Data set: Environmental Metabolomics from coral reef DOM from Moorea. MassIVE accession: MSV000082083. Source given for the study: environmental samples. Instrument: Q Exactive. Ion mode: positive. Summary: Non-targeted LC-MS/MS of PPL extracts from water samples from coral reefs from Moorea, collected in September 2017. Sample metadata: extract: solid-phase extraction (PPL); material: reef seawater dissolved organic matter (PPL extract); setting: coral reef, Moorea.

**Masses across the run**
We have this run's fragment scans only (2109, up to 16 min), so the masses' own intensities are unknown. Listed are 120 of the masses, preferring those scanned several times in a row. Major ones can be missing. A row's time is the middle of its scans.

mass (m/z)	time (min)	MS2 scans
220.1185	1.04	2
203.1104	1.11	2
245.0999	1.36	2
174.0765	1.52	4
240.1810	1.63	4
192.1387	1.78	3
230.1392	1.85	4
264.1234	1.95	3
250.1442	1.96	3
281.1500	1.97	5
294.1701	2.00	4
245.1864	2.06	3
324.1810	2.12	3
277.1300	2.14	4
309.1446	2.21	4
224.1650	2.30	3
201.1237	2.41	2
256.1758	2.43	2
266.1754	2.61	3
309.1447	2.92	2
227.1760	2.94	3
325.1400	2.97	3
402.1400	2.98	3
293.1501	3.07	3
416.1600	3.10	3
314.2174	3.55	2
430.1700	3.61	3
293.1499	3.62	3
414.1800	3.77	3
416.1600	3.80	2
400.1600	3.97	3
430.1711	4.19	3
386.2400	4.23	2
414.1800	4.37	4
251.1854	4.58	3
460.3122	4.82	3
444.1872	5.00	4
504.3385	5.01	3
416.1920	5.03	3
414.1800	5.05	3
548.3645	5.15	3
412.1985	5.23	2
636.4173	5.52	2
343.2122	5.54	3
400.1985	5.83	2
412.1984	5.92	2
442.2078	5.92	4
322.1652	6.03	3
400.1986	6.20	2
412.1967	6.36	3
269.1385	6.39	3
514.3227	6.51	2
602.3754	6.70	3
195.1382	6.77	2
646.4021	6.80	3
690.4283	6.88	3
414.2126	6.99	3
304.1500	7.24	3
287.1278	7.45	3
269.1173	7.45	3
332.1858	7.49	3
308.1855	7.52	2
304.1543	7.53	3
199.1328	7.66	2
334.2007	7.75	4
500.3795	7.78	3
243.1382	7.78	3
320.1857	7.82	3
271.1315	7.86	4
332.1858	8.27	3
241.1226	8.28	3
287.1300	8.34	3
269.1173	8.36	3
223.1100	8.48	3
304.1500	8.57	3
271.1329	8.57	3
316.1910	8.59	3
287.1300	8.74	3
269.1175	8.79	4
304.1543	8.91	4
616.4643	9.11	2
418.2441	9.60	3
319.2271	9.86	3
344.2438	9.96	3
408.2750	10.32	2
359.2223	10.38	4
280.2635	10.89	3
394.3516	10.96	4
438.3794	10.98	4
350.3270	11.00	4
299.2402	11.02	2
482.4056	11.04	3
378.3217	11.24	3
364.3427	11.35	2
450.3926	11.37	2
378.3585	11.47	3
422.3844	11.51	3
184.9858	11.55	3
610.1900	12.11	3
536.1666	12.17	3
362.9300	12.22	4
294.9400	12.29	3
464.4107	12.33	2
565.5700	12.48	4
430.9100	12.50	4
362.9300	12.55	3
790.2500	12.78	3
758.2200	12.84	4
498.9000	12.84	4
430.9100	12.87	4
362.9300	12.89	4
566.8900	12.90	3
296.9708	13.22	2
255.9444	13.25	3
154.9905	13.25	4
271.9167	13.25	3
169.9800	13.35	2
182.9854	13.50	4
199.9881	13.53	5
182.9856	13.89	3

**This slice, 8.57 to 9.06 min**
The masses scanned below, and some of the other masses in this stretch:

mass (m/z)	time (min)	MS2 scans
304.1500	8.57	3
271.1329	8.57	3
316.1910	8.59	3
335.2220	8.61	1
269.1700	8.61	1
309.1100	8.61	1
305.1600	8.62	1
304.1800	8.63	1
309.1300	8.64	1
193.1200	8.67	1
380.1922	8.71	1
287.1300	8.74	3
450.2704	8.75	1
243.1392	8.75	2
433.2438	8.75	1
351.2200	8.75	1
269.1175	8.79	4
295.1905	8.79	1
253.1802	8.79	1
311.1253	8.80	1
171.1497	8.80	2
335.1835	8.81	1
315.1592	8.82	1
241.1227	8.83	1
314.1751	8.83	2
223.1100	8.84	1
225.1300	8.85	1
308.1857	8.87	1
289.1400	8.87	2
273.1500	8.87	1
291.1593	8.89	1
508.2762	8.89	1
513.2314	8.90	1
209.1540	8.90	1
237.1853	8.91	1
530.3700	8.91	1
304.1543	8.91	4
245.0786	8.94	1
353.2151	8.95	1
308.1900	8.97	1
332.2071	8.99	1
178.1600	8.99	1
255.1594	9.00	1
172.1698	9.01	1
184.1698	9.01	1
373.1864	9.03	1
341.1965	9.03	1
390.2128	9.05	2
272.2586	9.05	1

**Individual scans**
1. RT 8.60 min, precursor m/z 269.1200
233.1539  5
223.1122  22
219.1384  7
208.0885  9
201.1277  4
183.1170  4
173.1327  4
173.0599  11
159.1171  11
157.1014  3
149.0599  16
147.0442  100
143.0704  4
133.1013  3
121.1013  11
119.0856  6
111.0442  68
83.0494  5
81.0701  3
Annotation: Probably not a sample metabolite as such: calcium adduct ion, CaC10H26O3Cl+. Confidence 0.56.

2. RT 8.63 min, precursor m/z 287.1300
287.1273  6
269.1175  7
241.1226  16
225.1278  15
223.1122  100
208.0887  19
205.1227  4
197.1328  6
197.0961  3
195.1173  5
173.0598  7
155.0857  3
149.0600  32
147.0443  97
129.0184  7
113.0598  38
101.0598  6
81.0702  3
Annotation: Assigned product ions: 223.1122 C16H15O+, 149.0600 C9H9O2+, 147.0443 C9H7O2+, 113.0598 C6H9O2+. C17H19O4+; most likely C17H18O4 as [M+H]+. No structure assigned. Confidence 0.73.

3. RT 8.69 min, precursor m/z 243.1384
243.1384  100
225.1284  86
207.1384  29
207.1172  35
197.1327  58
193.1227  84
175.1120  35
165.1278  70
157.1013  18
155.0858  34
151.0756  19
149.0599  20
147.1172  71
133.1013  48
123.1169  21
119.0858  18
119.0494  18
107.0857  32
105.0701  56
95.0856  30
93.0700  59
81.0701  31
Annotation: Ion formula C16H19O2+; adduct and structure open. Confidence 0.99.

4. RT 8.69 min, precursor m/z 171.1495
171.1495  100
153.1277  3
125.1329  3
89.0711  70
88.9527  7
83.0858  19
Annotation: Peaks explained: 89.0711 C3H9N2O+, 83.0858 C6H11+. C9H19N2O+; most likely C9H18N2O as [M+H]+. No structure assigned. Confidence 0.93.

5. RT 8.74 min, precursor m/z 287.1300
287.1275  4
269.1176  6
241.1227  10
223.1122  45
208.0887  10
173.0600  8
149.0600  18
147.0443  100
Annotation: C17H19O4+; most likely C17H18O4 as [M+H]+. No structure assigned. Confidence 0.74.

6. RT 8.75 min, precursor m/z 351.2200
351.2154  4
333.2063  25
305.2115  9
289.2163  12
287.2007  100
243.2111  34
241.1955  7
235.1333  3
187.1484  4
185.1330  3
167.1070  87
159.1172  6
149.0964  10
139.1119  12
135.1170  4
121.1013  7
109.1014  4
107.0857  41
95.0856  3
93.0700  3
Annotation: Low-mass fragments fit 159.1172 C12H15+, 149.0964 C10H13O+, 139.1119 C9H15O+, 121.1013 C9H13+, 107.0857 C8H11+. Candidate ion formulas, none certain: C19H32N2O2P+, score 0.15.

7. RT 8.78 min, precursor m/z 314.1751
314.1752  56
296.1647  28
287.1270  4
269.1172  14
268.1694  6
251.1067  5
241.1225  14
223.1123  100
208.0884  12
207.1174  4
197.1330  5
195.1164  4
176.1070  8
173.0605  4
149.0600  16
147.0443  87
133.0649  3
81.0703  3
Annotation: Ion formula C19H24NO3+; adduct and structure open. Confidence 0.99.

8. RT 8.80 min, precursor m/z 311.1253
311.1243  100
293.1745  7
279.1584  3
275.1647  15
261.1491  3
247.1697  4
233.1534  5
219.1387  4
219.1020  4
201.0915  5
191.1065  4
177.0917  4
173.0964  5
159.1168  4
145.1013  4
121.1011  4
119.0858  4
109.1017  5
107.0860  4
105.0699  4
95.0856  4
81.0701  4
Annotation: Best ion formula, uncertain: C17H20NaO4+. This ion alone may not settle the call. Confidence 0.87.

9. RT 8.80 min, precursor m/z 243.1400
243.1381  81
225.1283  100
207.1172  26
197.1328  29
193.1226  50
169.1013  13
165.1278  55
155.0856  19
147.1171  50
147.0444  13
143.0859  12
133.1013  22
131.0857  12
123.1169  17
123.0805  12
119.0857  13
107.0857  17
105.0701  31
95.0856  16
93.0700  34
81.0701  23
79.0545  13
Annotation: Losses from the precursor: H2O to 225.1283. C16H19O2+; most likely C16H18O2 as [M+H]+. No structure assigned. Confidence 0.72.

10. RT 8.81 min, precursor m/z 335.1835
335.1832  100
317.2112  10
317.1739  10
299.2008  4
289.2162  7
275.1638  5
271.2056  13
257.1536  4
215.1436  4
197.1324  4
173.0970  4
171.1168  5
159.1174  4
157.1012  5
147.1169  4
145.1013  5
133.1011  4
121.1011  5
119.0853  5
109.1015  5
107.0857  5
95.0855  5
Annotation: Losses from the precursor: H2O to 317.1739. Ion formula C17H28NaO5+; adduct and structure open. This ion alone may not settle the call. Confidence 0.96.

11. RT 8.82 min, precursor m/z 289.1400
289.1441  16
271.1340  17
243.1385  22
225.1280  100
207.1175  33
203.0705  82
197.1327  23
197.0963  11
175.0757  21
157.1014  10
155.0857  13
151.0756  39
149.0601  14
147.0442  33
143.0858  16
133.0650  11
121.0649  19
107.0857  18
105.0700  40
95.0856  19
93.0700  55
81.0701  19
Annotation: Low-mass fragments fit 151.0756 C9H11O2+, 121.0649 C8H9O+, 105.0700 C8H9+, 93.0700 C7H9+, 81.0701 C6H9+.

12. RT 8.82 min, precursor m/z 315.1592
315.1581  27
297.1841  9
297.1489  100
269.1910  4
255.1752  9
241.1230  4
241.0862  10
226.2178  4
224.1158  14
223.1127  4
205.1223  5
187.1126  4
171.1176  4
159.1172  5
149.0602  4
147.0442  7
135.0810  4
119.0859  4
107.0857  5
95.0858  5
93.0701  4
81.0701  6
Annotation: Ion formula C19H23O4+; adduct and structure open. Confidence 0.99.

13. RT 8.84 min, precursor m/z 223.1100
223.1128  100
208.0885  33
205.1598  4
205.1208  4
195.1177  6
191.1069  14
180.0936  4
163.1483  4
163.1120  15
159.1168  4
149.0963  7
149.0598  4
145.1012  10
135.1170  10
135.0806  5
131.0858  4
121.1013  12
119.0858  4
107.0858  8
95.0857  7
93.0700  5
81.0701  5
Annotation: Best ion formula, uncertain: C16H15O+.

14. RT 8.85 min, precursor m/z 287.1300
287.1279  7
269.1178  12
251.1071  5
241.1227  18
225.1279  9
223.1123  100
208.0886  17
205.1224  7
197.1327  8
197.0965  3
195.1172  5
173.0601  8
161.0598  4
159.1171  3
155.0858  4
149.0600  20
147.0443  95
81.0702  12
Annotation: Fragment formulas: 223.1123 C16H15O+, 147.0443 C9H7O2+. C17H19O4+; most likely C17H18O4 as [M+H]+. No structure assigned. Confidence 0.73.

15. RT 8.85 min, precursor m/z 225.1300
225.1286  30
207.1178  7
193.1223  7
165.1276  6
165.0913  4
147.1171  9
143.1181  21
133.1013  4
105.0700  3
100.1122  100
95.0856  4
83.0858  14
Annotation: Low-mass fragments fit 165.1276 C11H17O+, 147.1171 C11H15+, 83.0858 C6H11+.

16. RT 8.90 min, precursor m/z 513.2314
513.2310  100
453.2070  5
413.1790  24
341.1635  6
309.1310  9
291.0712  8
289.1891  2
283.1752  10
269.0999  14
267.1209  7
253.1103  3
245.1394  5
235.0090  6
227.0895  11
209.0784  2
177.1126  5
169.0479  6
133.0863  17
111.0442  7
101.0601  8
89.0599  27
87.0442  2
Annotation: C23H38NaO11+; most likely C23H38O11 as [M+Na]+. No structure assigned. Confidence 0.92.

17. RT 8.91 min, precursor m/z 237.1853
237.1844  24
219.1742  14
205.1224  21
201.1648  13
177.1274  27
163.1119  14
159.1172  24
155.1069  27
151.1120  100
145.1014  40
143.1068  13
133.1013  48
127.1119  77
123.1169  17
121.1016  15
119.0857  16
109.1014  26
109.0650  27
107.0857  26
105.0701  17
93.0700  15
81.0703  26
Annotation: Ion formula C15H25O2+; adduct and structure open. Confidence 1.00.

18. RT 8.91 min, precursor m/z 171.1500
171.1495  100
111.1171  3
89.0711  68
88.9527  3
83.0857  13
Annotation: Assigned product ions: 89.0711 C3H9N2O+, 83.0857 C6H11+. C9H19N2O+; most likely C9H18N2O as [M+H]+. No structure assigned. Confidence 0.89.
Candidates for C9H18N2O [M+H]+, with the chance of each:
  3-Cyclohexyl-1,1-dimethylurea, CN(C)C(=O)NC1CCCCC1: 12%
  1-Cyclohexyl-3-ethylurea, CCNC(=O)NC1CCCCC1: 5%
  not listed: 83%

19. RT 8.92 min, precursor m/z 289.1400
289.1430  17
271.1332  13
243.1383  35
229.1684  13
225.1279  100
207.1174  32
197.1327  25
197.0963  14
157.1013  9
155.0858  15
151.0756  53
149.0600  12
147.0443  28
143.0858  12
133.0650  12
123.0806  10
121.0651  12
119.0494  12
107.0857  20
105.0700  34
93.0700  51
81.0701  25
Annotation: Low-mass fragments fit 151.0756 C9H11O2+, 107.0857 C8H11+, 105.0700 C8H9+, 93.0700 C7H9+, 81.0701 C6H9+.

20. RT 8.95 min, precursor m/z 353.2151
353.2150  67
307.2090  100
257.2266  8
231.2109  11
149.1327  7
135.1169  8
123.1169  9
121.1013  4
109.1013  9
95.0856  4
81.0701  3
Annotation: Fragments: 307.2090 C19H31OS+, 257.2266 C19H29+, 231.2109 C17H27+, 135.1169 C10H15+, 123.1169 C9H15+, 109.1013 C8H13+. C20H33O3S+; most likely C20H32O3S as [M+H]+. No structure assigned. Confidence 0.88.

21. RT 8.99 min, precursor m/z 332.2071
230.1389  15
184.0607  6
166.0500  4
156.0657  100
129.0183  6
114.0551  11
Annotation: Ion formula C16H30NO6+; adduct and structure open. Confidence 0.98.

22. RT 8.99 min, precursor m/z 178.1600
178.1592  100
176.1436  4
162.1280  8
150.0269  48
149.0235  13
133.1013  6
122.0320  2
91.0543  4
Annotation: Losses from the precursor: C2H7N to 133.1013. Ion formula C12H20N+; adduct and structure open.

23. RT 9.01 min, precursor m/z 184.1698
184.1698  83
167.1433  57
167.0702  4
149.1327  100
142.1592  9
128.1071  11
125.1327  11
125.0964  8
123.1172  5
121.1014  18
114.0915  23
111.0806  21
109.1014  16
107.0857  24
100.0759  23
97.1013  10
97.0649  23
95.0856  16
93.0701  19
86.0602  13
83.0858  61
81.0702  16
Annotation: Ion formula C11H22NO+; adduct and structure open. Confidence 1.00.
Candidates for C11H23NO2 [M+H-H2O]+, with the chance of each:
  3-hydroxyundecanamide, CCCCCCCCC(O)CC(N)=O: 5%
  not listed: 95%

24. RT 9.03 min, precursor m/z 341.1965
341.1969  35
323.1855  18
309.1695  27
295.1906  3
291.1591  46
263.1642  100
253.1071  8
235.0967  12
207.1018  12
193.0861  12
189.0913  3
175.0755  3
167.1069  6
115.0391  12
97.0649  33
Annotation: Assigned ions: 291.1591 C17H23O4+, 263.1642 C16H23O3+, 97.0649 C6H9O+. Ion formula C18H29O6+; adduct and structure open. Confidence 0.99.

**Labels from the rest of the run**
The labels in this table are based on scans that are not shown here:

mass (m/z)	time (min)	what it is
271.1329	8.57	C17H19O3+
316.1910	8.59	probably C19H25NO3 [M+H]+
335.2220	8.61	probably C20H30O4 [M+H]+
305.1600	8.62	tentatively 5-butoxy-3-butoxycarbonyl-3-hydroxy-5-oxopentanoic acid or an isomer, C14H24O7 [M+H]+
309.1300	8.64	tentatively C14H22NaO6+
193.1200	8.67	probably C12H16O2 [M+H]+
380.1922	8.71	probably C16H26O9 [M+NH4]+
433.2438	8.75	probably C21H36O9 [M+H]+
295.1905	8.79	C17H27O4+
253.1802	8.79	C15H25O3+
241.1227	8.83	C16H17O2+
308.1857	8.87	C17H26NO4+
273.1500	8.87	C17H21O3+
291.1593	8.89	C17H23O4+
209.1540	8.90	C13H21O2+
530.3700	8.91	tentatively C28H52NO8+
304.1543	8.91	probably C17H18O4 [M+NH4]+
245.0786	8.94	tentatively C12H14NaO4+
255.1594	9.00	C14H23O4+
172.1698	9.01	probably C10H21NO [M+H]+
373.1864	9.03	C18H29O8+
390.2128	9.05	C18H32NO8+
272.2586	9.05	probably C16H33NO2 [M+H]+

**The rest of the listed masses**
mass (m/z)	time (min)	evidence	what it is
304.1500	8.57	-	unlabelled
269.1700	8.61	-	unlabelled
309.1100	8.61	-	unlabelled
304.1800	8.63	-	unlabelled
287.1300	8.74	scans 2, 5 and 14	probably C17H18O4 [M+H]+
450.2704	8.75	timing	probably [M+NH4]+ of the molecule that gives 433.2438 (C21H36O9)
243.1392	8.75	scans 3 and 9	probably C16H18O2 [M+H]+
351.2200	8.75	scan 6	unlabelled
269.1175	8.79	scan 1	probably a calcium adduct ion
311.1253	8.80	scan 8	tentatively C17H20NaO4+
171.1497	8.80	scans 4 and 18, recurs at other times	probably C9H18N2O [M+H]+ (perhaps background, or a peak's tail)
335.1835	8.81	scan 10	probably C17H28NaO5+
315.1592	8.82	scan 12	C19H23O4+
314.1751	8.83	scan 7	C19H24NO3+
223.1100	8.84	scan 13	tentatively C16H15O+
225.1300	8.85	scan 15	unlabelled
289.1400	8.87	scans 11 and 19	unlabelled
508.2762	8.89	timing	probably [M+NH4]+ of the molecule that gives 513.2314 (C23H38O11)
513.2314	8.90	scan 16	probably C23H38O11 [M+Na]+
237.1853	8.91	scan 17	C15H25O2+
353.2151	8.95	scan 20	probably C20H32O3S [M+H]+
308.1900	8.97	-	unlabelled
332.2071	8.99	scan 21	C16H30NO6+
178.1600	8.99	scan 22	probably C12H20N+
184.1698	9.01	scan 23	C11H22NO+
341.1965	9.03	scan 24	C18H29O6+

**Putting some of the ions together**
- At 8.75 min, 2 masses probably come from one molecule, C21H36O9: 433.2438 [M+H]+ and 450.2704 [M+NH4]+.
- At 8.90 min, 2 masses probably come from one molecule, C23H38O11: 513.2314 [M+Na]+ and 508.2762 [M+NH4]+.